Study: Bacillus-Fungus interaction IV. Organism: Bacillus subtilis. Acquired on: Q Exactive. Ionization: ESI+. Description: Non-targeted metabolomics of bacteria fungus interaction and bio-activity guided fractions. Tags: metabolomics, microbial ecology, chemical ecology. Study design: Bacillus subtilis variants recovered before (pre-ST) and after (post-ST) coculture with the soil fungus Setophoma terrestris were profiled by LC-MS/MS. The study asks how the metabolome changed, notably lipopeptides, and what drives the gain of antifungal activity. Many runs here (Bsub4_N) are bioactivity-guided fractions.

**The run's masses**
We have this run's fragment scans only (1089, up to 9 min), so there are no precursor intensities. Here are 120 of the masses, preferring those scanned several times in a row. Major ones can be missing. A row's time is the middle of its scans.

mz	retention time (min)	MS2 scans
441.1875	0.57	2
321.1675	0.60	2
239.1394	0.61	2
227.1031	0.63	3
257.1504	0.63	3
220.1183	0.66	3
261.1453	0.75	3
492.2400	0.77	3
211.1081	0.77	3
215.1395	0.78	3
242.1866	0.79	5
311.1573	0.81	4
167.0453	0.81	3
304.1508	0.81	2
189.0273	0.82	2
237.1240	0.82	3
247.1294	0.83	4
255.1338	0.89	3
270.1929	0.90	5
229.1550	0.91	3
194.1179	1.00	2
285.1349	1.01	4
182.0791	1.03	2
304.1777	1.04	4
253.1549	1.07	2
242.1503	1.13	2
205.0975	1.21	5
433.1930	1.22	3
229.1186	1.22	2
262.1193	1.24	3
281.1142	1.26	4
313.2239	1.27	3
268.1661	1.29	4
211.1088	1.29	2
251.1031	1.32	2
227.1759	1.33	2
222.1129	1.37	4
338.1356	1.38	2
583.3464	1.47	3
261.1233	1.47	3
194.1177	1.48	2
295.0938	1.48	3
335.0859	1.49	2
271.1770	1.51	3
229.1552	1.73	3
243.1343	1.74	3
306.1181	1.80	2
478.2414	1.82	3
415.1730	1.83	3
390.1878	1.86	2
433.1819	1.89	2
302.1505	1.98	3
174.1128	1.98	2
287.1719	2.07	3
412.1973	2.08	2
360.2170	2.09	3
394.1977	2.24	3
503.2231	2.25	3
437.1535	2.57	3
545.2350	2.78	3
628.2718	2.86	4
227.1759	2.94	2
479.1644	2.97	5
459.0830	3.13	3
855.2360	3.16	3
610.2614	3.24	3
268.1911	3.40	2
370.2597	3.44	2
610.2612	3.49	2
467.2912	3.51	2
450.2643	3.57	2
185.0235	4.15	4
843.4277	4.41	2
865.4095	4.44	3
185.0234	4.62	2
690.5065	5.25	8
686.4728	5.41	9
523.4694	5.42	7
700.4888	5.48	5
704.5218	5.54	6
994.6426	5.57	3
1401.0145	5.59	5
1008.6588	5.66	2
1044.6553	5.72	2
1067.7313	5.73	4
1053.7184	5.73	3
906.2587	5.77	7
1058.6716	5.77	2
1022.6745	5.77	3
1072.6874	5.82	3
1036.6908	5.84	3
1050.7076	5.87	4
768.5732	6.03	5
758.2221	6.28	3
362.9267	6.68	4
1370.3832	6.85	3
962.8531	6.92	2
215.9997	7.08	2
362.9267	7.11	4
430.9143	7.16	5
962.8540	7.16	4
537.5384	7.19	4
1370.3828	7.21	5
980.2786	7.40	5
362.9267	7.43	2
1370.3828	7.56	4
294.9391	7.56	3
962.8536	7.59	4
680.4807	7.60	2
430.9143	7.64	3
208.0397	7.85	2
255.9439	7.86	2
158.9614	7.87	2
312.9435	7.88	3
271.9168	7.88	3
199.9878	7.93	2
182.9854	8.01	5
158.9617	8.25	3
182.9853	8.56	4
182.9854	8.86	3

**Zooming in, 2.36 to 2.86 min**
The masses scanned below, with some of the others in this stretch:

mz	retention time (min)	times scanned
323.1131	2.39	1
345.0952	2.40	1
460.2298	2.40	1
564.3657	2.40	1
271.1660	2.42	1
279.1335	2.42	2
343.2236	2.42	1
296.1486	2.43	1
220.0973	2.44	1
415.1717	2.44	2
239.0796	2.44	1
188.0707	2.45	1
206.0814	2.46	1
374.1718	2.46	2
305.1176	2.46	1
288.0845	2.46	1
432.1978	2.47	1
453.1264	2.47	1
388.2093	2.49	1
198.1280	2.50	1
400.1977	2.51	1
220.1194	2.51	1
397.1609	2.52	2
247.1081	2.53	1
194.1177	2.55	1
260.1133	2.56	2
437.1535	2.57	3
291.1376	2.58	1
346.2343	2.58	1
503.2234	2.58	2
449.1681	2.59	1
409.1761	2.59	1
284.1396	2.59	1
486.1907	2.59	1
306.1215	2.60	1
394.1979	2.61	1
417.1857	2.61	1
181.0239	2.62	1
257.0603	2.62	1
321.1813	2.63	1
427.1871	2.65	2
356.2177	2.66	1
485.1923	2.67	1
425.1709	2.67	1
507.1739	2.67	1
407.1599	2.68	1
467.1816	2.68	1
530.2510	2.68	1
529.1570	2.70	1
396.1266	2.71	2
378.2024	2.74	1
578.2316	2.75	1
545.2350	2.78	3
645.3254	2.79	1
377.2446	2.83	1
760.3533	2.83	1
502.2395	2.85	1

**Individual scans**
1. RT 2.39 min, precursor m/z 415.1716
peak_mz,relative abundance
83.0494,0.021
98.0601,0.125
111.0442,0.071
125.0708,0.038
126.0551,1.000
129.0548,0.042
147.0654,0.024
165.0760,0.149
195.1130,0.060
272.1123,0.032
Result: Formula candidates: C18H27N2O9+ 0.80. Assuming C18H27N2O9+: peaks explained: 195.1130 C10H15N2O2+, 165.0760 C6H13O5+, 129.0548 C6H9O3+, 126.0551 C6H8NO2+, 111.0442 C6H7O2+, 98.0601 C5H8NO+.

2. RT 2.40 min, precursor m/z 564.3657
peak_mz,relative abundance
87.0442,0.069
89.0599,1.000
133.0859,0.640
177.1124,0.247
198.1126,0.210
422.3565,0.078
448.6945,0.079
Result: Formula candidates: C28H55NO8P+ 0.67; C30H50N3O7+ 0.27. Top candidate: [M+H]+ of C28H54NO8P. Assuming C28H55NO8P+: fragments: 198.1126 C10H16NO3+, 87.0442 C4H7O2+.

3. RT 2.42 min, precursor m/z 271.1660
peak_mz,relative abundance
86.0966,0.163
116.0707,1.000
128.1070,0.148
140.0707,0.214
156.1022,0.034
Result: Likely formula C13H22N2O4 ([M+H]+, ion C13H23N2O4+). (p = 0.70).
Chance of each structure for C13H22N2O4 [M+H]+:
0.07 CCC(C)C(NC(C)=O)C(=O)N1CCCC1C(=O)O (in silico)
0.06 CC(=O)NC(CC(C)C)C(=O)N1CCCC1C(=O)O
0.87 something else
Peak formulas, by exact mass:
86.0966 C5H12N+ (loss of C8H11NO4)
116.0707 C5H10NO2+ (loss of C8H13NO2)
128.1070 C7H14NO+ (loss of C6H9NO3)
140.0707 C7H10NO2+ (loss of C6H13NO2)

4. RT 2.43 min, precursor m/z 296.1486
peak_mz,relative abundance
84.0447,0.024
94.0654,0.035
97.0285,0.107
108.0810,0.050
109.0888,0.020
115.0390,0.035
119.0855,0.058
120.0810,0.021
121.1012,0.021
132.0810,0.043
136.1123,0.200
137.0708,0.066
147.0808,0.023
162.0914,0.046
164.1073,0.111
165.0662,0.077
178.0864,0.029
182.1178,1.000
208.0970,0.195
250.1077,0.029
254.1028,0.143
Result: Composition C15H22NO5+; not identified further. (p = 0.99).
Peak formulas, by exact mass:
97.0285 C5H5O2+ (loss of C10H17NO3)
108.0810 C7H10N+ (loss of C8H12O5)
119.0855 C9H11+ (loss of C6H11NO5)
132.0810 C9H10N+ (loss of C6H12O5)
136.1123 C9H14N+ (loss of C6H8O5)
162.0914 C10H12NO+ (loss of C5H10O4)
164.1073 C10H14NO+ (loss of C5H8O4)
182.1178 C10H16NO2+ (loss of C5H6O3)
208.0970 C11H14NO3+ (loss of C4H8O2)
254.1028 C12H16NO5+ (loss of C3H6)

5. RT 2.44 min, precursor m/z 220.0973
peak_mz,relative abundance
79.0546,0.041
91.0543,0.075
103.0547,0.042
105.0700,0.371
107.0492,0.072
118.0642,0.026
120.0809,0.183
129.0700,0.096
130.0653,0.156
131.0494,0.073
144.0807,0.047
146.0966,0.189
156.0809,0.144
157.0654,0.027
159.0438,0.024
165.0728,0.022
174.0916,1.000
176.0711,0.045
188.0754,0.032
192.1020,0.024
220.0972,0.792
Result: Composition C12H14NO3+; not identified further. (p = 0.98).
Peak formulas, by exact mass:
79.0546 C6H7+ (loss of C6H7NO3)
91.0543 C7H7+ (loss of C5H7NO3)
103.0547 C8H7+ (loss of C4H7NO3)
105.0700 C8H9+ (loss of C4H5NO3)
107.0492 C7H7O+ (loss of C5H7NO2)
120.0809 C8H10N+ (loss of C4H4O3)
129.0700 C10H9+ (loss of C2H5NO3)
130.0653 C9H8N+ (loss of C3H6O3)
131.0494 C9H7O+ (loss of C3H7NO2)
144.0807 C10H10N+ (loss of C2H4O3)
146.0966 C10H12N+ (loss of C2H2O3)
156.0809 C11H10N+ (loss of CH2O2 + H2O)
174.0916 C11H12NO+ (loss of CH2O2)
176.0711 C10H10NO2+ (loss of C2H4O)
220.0972 C12H14NO3+ (precursor)

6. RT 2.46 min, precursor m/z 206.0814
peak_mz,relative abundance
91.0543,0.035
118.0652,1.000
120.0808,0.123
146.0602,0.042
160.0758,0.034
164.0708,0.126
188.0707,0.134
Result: Likely formula C11H11NO3 ([M+H]+, ion C11H12NO3+). (p = 0.86).
Chance of each structure:
0.16 2-acetamido-3-phenylprop-2-enoic acid, CC(=O)NC(=Cc1ccccc1)C(=O)O as [M+H]+
0.04 2-acetamido-3-hydroxy-3-phenylpropanoic acid, CC(=O)NC(C(=O)O)C(O)c1ccccc1 as [M+H-H2O]+
0.03 3-acetamido-2-phenylprop-2-enoic acid, CC(=O)NC=C(C(=O)O)c1ccccc1 as [M+H]+
0.77 something else
Peak formulas, by exact mass:
118.0652 C8H8N+ (loss of C3H4O3)
120.0808 C8H10N+ (loss of C3H2O3)
146.0602 C9H8NO+ (loss of C2H4O2)
164.0708 C9H10NO2+ (loss of C2H2O)
188.0707 C11H10NO2+ (loss of H2O)

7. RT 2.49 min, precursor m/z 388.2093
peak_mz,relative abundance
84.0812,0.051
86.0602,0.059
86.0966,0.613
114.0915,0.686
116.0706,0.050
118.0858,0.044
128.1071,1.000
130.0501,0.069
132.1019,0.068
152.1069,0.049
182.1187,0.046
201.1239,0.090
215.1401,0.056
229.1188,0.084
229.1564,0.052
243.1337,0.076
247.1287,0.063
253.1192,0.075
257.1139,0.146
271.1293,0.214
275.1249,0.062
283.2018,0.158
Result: Likely formula C17H29N3O7 ([M+H]+, ion C17H30N3O7+). (p = 0.95).
Peak formulas, by exact mass:
84.0812 C5H10N+
86.0602 C4H8NO+
86.0966 C5H12N+
114.0915 C6H12NO+
116.0706 C5H10NO2+
118.0858 C5H12NO2+
128.1071 C7H14NO+
130.0501 C5H8NO3+
132.1019 C6H14NO2+
152.1069 C9H14NO+
182.1187 C10H16NO2+
201.1239 C9H17N2O3+ (loss of C8H13NO4)
215.1401 C10H19N2O3+ (loss of C7H11NO4)
229.1188 C10H17N2O4+ (loss of C7H13NO3)
243.1337 C11H19N2O4+ (loss of C6H11NO3)
247.1287 C10H19N2O5+ (loss of C7H11NO2)
253.1192 C12H17N2O4+ (loss of C5H13NO3)
257.1139 C11H17N2O5+ (loss of C6H13NO2)
271.1293 C12H19N2O5+ (loss of C5H11NO2)
275.1249 C11H19N2O6+ (loss of C6H11NO)
283.2018 C15H27N2O3+ (loss of C2H3NO4)

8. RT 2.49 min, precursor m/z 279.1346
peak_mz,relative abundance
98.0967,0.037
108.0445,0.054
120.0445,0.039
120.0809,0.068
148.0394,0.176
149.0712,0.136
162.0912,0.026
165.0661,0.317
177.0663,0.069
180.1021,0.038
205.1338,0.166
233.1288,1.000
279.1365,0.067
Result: Composition C14H19N2O4+; not identified further. (p = 0.99). Class: Carboxylic acids and derivatives.
Peak formulas, by exact mass:
108.0445 C6H6NO+ (loss of C8H13NO3)
120.0809 C8H10N+ (loss of C6H9NO4)
148.0394 C8H6NO2+ (loss of C6H13NO2)
149.0712 C8H9N2O+ (loss of C6H10O3)
165.0661 C8H9N2O2+ (loss of C6H10O2)
177.0663 C9H9N2O2+ (loss of C5H10O2)
205.1338 C12H17N2O+ (loss of C2H2O3)
233.1288 C13H17N2O2+ (loss of CH2O2)
279.1365 C14H19N2O4+ (precursor)

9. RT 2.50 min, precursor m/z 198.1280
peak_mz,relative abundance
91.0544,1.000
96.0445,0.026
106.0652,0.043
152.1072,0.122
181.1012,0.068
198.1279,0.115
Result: Composition C14H16N+; not identified further. (p = 1.00).
Peak formulas, by exact mass:
91.0544 C7H7+ (loss of C7H9N)
106.0652 C7H8N+ (loss of C7H8)
181.1012 C14H13+ (loss of NH3)
198.1279 C14H16N+ (precursor)

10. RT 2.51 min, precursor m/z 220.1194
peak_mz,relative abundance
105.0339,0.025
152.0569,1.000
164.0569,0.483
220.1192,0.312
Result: Likely formula C10H13N5O ([M+H]+, ion C10H14N5O+). (p = 0.93).
Peak formulas, by exact mass:
152.0569 C5H6N5O+ (loss of C5H8)
164.0569 C6H6N5O+ (loss of C4H8)
220.1192 C10H14N5O+ (precursor)

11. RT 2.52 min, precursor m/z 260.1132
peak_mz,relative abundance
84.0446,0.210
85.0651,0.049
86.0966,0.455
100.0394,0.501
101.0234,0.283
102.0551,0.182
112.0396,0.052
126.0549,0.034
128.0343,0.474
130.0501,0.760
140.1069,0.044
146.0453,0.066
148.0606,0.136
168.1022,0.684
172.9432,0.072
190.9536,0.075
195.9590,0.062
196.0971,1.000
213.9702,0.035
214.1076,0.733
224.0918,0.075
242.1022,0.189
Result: Likely formula C11H17NO6 ([M+H]+, ion C11H18NO6+). (p = 0.99). Class: Carboxylic acids and derivatives.
Chance of each structure for C11H17NO6 [M+H]+:
0.07 CC(C)CC(NC(=O)C(=O)CCC(=O)O)C(=O)O (in silico)
0.04 CCC(C)C(NC(=O)C(=O)CCC(=O)O)C(=O)O (in silico)
0.89 something else
Peak formulas, by exact mass:
84.0446 C4H6NO+ (loss of C7H12O5)
85.0651 C5H9O+ (loss of C6H9NO5)
86.0966 C5H12N+ (loss of C6H6O6)
100.0394 C4H6NO2+ (loss of C7H12O4)
101.0234 C4H5O3+ (loss of C7H13NO3)
102.0551 C4H8NO2+ (loss of C7H10O4)
112.0396 C5H6NO2+ (loss of C6H12O4)
128.0343 C5H6NO3+ (loss of C6H12O3)
130.0501 C5H8NO3+ (loss of C6H10O3)
140.1069 C8H14NO+ (loss of C3H4O5)
146.0453 C5H8NO4+ (loss of C6H10O2)
148.0606 C5H10NO4+ (loss of C6H8O2)
168.1022 C9H14NO2+ (loss of C2H4O4)
196.0971 C10H14NO3+ (loss of CH2O2 + H2O)
214.1076 C10H16NO4+ (loss of CH2O2)
224.0918 C11H14NO4+ (loss of 2 H2O)
242.1022 C11H16NO5+ (loss of H2O)

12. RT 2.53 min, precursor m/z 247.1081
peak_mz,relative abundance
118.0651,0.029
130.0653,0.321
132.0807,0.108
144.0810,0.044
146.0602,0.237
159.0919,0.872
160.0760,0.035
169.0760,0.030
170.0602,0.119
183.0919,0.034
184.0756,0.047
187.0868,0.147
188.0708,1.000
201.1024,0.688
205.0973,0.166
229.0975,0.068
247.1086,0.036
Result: [M+H]+, C13H14N2O3, O=C(C)NC(Cc1c[nH]c2ccccc12)C(=O)O, N-Acetyltryptophan [level 2].
Peak formulas, by exact mass:
118.0651 C8H8N+ (piece *c1c[nH]c2ccccc12)
130.0653 C9H8N+ indolylmethyl (quinolinium)
132.0807 C9H10N+ (piece *Cc1c[nH]c2ccccc12)
144.0810 C10H10N+ (loss of C3H5NO3)
146.0602 C9H8NO+ (loss of C4H7NO2)
159.0919 C10H11N2+ tryptophan immonium
160.0760 C10H10NO+ (loss of C3H5NO2)
169.0760 C11H9N2+ (loss of C2H6O3)
170.0602 C11H8NO+ (loss of C2H7NO2)
183.0919 C12H11N2+ (loss of CH2O2 + H2O)
184.0756 C12H10NO+ (loss of CH5NO2)
187.0868 C11H11N2O+ (loss of C2H4O2)
188.0708 C11H10NO2+ (piece *C(Cc1c[nH]c2ccccc12)C(=O)O)
201.1024 C12H13N2O+ (loss of CH2O2)
205.0973 C11H13N2O2+ (loss of C2H2O)
229.0975 C13H13N2O2+ (loss of H2O)
247.1086 C13H15N2O3+ (precursor)

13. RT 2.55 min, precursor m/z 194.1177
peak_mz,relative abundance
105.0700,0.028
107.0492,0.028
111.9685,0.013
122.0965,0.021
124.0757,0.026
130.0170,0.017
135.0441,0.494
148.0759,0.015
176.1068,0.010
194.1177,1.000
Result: Composition C11H16NO2+; not identified further. (p = 1.00).
Peak formulas, by exact mass:
105.0700 C8H9+ (loss of C3H7NO2)
107.0492 C7H7O+ (loss of C4H9NO)
122.0965 C8H12N+ (loss of C3H4O2)
124.0757 C7H10NO+ (loss of C4H6O)
135.0441 C8H7O2+ (loss of C3H9N)
194.1177 C11H16NO2+ (precursor)

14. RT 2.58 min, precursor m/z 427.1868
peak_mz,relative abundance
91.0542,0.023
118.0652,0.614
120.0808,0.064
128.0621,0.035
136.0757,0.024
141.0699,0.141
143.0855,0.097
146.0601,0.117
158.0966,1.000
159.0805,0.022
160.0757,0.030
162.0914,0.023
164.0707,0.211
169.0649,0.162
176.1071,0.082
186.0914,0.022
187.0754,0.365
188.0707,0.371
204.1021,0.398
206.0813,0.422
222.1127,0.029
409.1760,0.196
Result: Likely formula C23H26N2O6 ([M+H]+, ion C23H27N2O6+). (p = 0.94). Class: Carboxylic acids and derivatives.
Peak formulas, by exact mass:
118.0652 C8H8N+
120.0808 C8H10N+
141.0699 C11H9+
143.0855 C11H11+
146.0601 C9H8NO+
158.0966 C11H12N+
164.0707 C9H10NO2+
169.0649 C12H9O+
176.1071 C11H14NO+
187.0754 C12H11O2+
188.0707 C11H10NO2+
204.1021 C12H14NO2+
206.0813 C11H12NO3+
409.1760 C23H25N2O5+ (loss of H2O)

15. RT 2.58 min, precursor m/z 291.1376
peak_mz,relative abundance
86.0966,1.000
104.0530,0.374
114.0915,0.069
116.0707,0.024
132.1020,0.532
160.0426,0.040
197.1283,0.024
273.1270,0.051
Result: Likely formula C12H22N2O4S ([M+H]+, ion C12H23N2O4S+). (p = 0.99). Class: Carboxylic acids and derivatives.
Chance of each structure for C12H22N2O4S [M+H]+:
0.15 CSCCC(NC=O)C(=O)NC(CC(C)C)C(=O)O
0.04 CCC(C)C(NC(=O)C(CCSC)NC=O)C(=O)O (in silico)
0.81 something else
Peak formulas, by exact mass:
86.0966 C5H12N+
104.0530 C4H10NS+ (loss of C8H13NO4)
114.0915 C6H12NO+ (loss of C6H11NO3S)
132.1020 C6H14NO2+ (loss of C6H9NO2S)
160.0426 C6H10NO2S+ (loss of C6H13NO2)
273.1270 C12H21N2O3S+ (loss of H2O)

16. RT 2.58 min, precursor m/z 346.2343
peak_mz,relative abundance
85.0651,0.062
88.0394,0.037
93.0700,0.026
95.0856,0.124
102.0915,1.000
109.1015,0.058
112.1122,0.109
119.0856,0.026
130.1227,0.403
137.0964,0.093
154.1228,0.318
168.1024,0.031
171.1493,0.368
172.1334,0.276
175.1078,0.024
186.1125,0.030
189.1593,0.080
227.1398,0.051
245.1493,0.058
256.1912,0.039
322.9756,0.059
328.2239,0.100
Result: Likely formula C16H31N3O5 ([M+H]+, ion C16H32N3O5+). (p = 0.91). Class: Carboxylic acids and derivatives.
Peak formulas, by exact mass:
85.0651 C5H9O+
95.0856 C7H11+
102.0915 C5H12NO+
109.1015 C8H13+
112.1122 C7H14N+
130.1227 C7H16NO+
137.0964 C9H13O+
154.1228 C9H16NO+ (loss of C7H16N2O4)
171.1493 C9H19N2O+ (loss of C7H13NO4)
172.1334 C9H18NO2+ (loss of C7H14N2O3)
189.1593 C9H21N2O2+ (loss of C7H11NO3)
227.1398 C11H19N2O3+ (loss of C5H13NO2)
245.1493 C11H21N2O4+ (loss of C5H11NO)
328.2239 C16H30N3O4+ (loss of H2O)

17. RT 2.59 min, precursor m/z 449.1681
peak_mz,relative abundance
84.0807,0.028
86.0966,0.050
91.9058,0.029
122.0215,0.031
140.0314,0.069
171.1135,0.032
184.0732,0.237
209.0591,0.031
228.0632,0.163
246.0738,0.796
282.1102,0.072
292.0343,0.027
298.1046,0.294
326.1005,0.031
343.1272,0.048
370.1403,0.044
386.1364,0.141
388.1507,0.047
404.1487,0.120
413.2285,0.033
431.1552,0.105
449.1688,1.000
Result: Elutes with scan 14, and together they fit one molecule, C23H26N2O6, as [M+H]+ there and [M+Na]+ here. That would make the ion C23H26N2NaO6+.
Peak formulas, by exact mass:
86.0966 C5H12N+
140.0314 C4H7NNaO3+
171.1135 C8H15N2O2+
228.0632 C11H11NNaO3+
246.0738 C11H13NNaO4+
282.1102 C15H17NNaO3+ (loss of C8H9NO3)
298.1046 C15H17NNaO4+ (loss of C8H9NO2)
343.1272 C16H20N2NaO5+ (loss of C7H6O)
370.1403 C22H21NNaO3+ (loss of CH5NO3)
386.1364 C22H21NNaO4+ (loss of CH5NO2)
388.1507 C22H23NNaO4+ (loss of CH3NO2)
404.1487 C22H23NNaO5+ (loss of CH3NO)
449.1688 C23H26N2NaO6+ (precursor)

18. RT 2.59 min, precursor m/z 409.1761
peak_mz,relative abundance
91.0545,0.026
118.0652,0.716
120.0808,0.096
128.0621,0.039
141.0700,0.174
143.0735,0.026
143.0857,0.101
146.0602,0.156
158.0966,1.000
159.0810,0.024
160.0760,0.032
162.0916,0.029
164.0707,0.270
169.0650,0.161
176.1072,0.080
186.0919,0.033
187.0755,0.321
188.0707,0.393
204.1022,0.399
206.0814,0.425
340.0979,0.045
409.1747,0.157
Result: Appears at about the same time as scan 14, and the two masses fit one molecule, C23H26N2O6, as [M+H]+ there and [M+H-H2O]+ here. The ion is then C23H25N2O5+.
Peak formulas, by exact mass:
118.0652 C8H8N+
120.0808 C8H10N+
141.0700 C11H9+
143.0857 C11H11+
146.0602 C9H8NO+
158.0966 C11H12N+
164.0707 C9H10NO2+
169.0650 C12H9O+
176.1072 C11H14NO+
187.0755 C12H11O2+
188.0707 C11H10NO2+
204.1022 C12H14NO2+
206.0814 C11H12NO3+
409.1747 C23H25N2O5+ (precursor)

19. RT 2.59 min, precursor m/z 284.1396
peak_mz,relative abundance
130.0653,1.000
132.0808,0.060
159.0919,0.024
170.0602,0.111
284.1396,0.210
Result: cyclo(L-Trp-L-Pro), C16H17N3O2, [M+H]+, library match (level 2). SMILES O=C1NC(Cc2c[nH]c3ccccc23)C(=O)N2CCCC12.
Peak formulas, by exact mass:
130.0653 C9H8N+ indolylmethyl (quinolinium)
132.0808 C9H10N+ (piece *Cc1c[nH]c2ccccc12)
159.0919 C10H11N2+ tryptophan immonium
170.0602 C11H8NO+ (loss of C5H10N2O)
284.1396 C16H18N3O2+ (precursor)

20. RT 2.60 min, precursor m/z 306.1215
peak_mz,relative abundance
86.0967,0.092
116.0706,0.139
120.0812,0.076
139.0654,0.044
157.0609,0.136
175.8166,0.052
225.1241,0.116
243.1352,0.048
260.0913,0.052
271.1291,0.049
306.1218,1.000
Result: Comes out with scan 19, and together they fit one molecule, C16H17N3O2, as [M+H]+ there and [M+Na]+ here. cyclo(L-Trp-L-Pro), O=C1NC(Cc2c[nH]c3ccccc23)C(=O)N2CCCC12 or a close isomer (C16H17N3O2, [M+Na]+). This ion alone may not settle the call. (p = 0.91).
Peak formulas, by exact mass:
86.0967 C5H12N+
116.0706 C5H10NO2+ (loss of C11H7N2Na)
120.0812 C8H10N+ (loss of C8H7N2NaO2)
157.0609 C7H8N3Na+•
260.0913 C15H13N2NaO+•
306.1218 C16H17N3NaO2+ (precursor)

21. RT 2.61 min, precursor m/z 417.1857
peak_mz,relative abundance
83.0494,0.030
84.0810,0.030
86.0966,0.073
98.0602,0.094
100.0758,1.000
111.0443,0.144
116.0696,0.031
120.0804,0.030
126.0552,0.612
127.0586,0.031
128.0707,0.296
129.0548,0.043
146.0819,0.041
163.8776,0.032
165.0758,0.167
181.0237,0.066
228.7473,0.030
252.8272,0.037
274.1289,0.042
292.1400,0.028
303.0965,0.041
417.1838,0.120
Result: By mass alone: 128.0707 C6H10NO2+, 126.0552 C6H8NO2+, 111.0443 C6H7O2+, 100.0758 C5H10NO+, 98.0602 C5H8NO+, 86.0966 C5H12N+.

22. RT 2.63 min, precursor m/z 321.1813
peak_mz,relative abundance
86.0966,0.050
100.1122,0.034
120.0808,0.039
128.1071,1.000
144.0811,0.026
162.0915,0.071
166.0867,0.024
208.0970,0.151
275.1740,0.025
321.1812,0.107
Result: Likely formula C17H24N2O4 ([M+H]+, ion C17H25N2O4+). (p = 0.94).
Chance of each structure for C17H24N2O4 [M+H]+:
0.14 CC(=O)NC(CC(C)C)C(=O)NC(Cc1ccccc1)C(=O)O
0.86 something else
Peak formulas, by exact mass:
86.0966 C5H12N+
128.1071 C7H14NO+ (loss of C10H11NO3)
162.0915 C10H12NO+ (loss of C7H13NO3)
208.0970 C11H14NO3+ (loss of C6H11NO)
321.1812 C17H25N2O4+ (precursor)

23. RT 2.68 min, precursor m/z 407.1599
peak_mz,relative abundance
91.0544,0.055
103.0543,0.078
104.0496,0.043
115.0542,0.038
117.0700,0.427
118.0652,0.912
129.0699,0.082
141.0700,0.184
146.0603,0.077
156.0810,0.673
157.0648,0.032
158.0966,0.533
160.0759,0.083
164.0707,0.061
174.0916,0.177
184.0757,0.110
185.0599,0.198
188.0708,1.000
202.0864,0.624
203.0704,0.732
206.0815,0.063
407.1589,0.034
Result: Composition C23H23N2O5+; not identified further. This ion alone may not settle the call. (p = 0.91).
Peak formulas, by exact mass:
91.0544 C7H7+
103.0543 C8H7+
104.0496 C7H6N+
117.0700 C9H9+
118.0652 C8H8N+
129.0699 C10H9+
141.0700 C11H9+
146.0603 C9H8NO+
156.0810 C11H10N+
158.0966 C11H12N+
160.0759 C10H10NO+
164.0707 C9H10NO2+
174.0916 C11H12NO+
184.0757 C12H10NO+
185.0599 C12H9O2+
188.0708 C11H10NO2+
202.0864 C12H12NO2+
203.0704 C12H11O3+
206.0815 C11H12NO3+
407.1589 C23H23N2O5+ (precursor)

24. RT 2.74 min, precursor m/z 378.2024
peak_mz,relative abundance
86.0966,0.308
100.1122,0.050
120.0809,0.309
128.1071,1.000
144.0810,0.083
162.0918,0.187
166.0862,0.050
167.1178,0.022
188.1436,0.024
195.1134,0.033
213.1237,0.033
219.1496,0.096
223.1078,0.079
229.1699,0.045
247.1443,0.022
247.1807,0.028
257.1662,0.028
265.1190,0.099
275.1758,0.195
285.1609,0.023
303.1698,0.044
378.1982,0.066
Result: Likely formula C19H27N3O5 ([M+H]+, ion C19H28N3O5+). (p = 0.99).
Peak formulas, by exact mass:
86.0966 C5H12N+
100.1122 C6H14N+
120.0809 C8H10N+
128.1071 C7H14NO+
144.0810 C10H10N+
162.0918 C10H12NO+
166.0862 C9H12NO2+
219.1496 C13H19N2O+ (loss of C6H9NO4)
223.1078 C11H15N2O3+ (loss of C8H13NO2)
229.1699 C15H21N2+ (loss of C4H7NO5)
265.1190 C13H17N2O4+ (loss of C6H11NO)
275.1758 C16H23N2O2+ (loss of C3H5NO3)
303.1698 C17H23N2O3+ (loss of C2H5NO2)

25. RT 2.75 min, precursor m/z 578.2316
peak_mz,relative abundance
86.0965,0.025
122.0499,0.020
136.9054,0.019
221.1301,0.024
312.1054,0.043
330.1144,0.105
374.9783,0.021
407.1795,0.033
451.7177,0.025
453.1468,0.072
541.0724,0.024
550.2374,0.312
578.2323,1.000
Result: Mass differences fit CO to 550.2374. By mass alone: 86.0965 C5H12N+.

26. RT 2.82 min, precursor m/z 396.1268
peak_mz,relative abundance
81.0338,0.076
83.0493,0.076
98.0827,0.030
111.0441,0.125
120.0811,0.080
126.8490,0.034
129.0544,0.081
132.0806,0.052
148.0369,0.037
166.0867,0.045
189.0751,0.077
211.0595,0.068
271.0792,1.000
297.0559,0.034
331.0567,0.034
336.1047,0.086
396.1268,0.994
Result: Likely formula C16H23NO9 ([M+Na]+, ion C16H23NNaO9+). (p = 0.96).
Peak formulas, by exact mass:
81.0338 C5H5O+
83.0493 C5H7O+
111.0441 C6H7O2+
120.0811 C8H10N+
129.0544 C6H9O3+
132.0806 C9H10N+
166.0867 C9H12NO2+
189.0751 C8H13O5+
211.0595 C10H11O5+ (loss of C6H12NNaO4)
271.0792 C10H16NaO7+ (loss of C6H7NO2)
336.1047 C14H19NNaO7+ (loss of C2H4O2)
396.1268 C16H23NNaO9+ (precursor)

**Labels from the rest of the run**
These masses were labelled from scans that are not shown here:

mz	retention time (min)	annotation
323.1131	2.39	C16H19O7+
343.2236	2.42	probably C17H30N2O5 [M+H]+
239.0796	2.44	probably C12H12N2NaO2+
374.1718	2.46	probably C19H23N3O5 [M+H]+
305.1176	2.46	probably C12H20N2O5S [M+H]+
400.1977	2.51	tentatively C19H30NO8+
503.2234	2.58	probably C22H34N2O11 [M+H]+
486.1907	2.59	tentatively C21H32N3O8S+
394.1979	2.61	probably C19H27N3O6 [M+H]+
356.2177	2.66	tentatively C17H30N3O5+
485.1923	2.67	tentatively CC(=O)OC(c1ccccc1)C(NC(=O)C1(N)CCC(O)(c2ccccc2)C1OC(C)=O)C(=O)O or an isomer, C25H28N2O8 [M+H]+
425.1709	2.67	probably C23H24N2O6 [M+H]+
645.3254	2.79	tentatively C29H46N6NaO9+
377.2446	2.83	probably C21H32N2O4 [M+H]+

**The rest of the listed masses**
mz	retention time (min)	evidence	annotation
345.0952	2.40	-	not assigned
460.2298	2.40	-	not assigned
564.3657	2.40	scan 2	not assigned
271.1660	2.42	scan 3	probably C13H22N2O4 [M+H]+
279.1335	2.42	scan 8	C14H19N2O4+
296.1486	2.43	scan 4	C15H22NO5+
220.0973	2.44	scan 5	C12H14NO3+
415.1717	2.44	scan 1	not assigned
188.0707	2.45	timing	probably [M+H-H2O]+ of the molecule that gives 206.0814 (C11H11NO3)
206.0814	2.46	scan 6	probably C11H11NO3 [M+H]+
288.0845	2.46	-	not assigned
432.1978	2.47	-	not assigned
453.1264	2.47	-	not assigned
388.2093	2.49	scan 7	probably C17H29N3O7 [M+H]+
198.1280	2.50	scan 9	C14H16N+
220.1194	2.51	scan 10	probably C10H13N5O [M+H]+
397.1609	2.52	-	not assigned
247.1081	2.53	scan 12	putatively N-Acetyltryptophan, C13H14N2O3 [M+H]+
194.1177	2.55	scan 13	C11H16NO2+
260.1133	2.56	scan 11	probably C11H17NO6 [M+H]+
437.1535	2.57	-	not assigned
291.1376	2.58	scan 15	probably C12H22N2O4S [M+H]+
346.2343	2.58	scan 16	probably C16H31N3O5 [M+H]+
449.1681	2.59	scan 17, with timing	probably [M+Na]+ of the molecule that gives 427.1871 (C23H26N2O6)
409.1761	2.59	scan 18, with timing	probably [M+H-H2O]+ of the molecule that gives 427.1871 (C23H26N2O6)
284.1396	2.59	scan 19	putatively cyclo(L-Trp-L-Pro), C16H17N3O2 [M+H]+
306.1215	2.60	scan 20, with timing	probably [M+Na]+ of the molecule that gives 284.1396 (putatively cyclo(L-Trp-L-Pro))
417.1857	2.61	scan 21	not assigned
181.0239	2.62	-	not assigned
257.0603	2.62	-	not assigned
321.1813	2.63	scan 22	probably C17H24N2O4 [M+H]+
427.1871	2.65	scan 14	probably C23H26N2O6 [M+H]+
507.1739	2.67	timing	probably [M+Na]+ of the molecule that gives 485.1923 (C25H28N2O8)
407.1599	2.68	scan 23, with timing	probably [M+H-H2O]+ of the molecule that gives 425.1709 (C23H24N2O6)
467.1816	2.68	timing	probably [M+H-H2O]+ of the molecule that gives 485.1923 (C25H28N2O8)
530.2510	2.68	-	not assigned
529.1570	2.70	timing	probably [M+2Na-H]+ of the molecule that gives 485.1923 (C25H28N2O8)
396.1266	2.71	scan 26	probably C16H23NO9 [M+Na]+
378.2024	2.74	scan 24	probably C19H27N3O5 [M+H]+
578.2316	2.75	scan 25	not assigned
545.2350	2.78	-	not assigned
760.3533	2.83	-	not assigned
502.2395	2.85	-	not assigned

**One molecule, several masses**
- At 2.46 min, 2 masses probably come from one molecule, C11H11NO3: 206.0814 [M+H]+ and 188.0707 [M+H-H2O]+.
- At 2.59 min, 2 masses probably come from one molecule, putatively cyclo(L-Trp-L-Pro) (C16H17N3O2): 284.1396 [M+H]+ and 306.1215 [M+Na]+.
- At 2.65 min, 3 masses probably come from one molecule, C23H26N2O6: 427.1871 [M+H]+, 449.1681 [M+Na]+ and 409.1761 [M+H-H2O]+.
- At 2.67 min, 4 masses probably come from one molecule, tentatively CC(=O)OC(c1ccccc1)C(NC(=O)C1(N)CCC(O)(c2ccccc2)C1OC(C)=O)C(=O)O or an isomer (C25H28N2O8): 485.1923 [M+H]+, 507.1739 [M+Na]+, 467.1816 [M+H-H2O]+ and 529.1570 [M+2Na-H]+.
- At 2.67 min, 2 masses probably come from one molecule, C23H24N2O6: 425.1709 [M+H]+ and 407.1599 [M+H-H2O]+.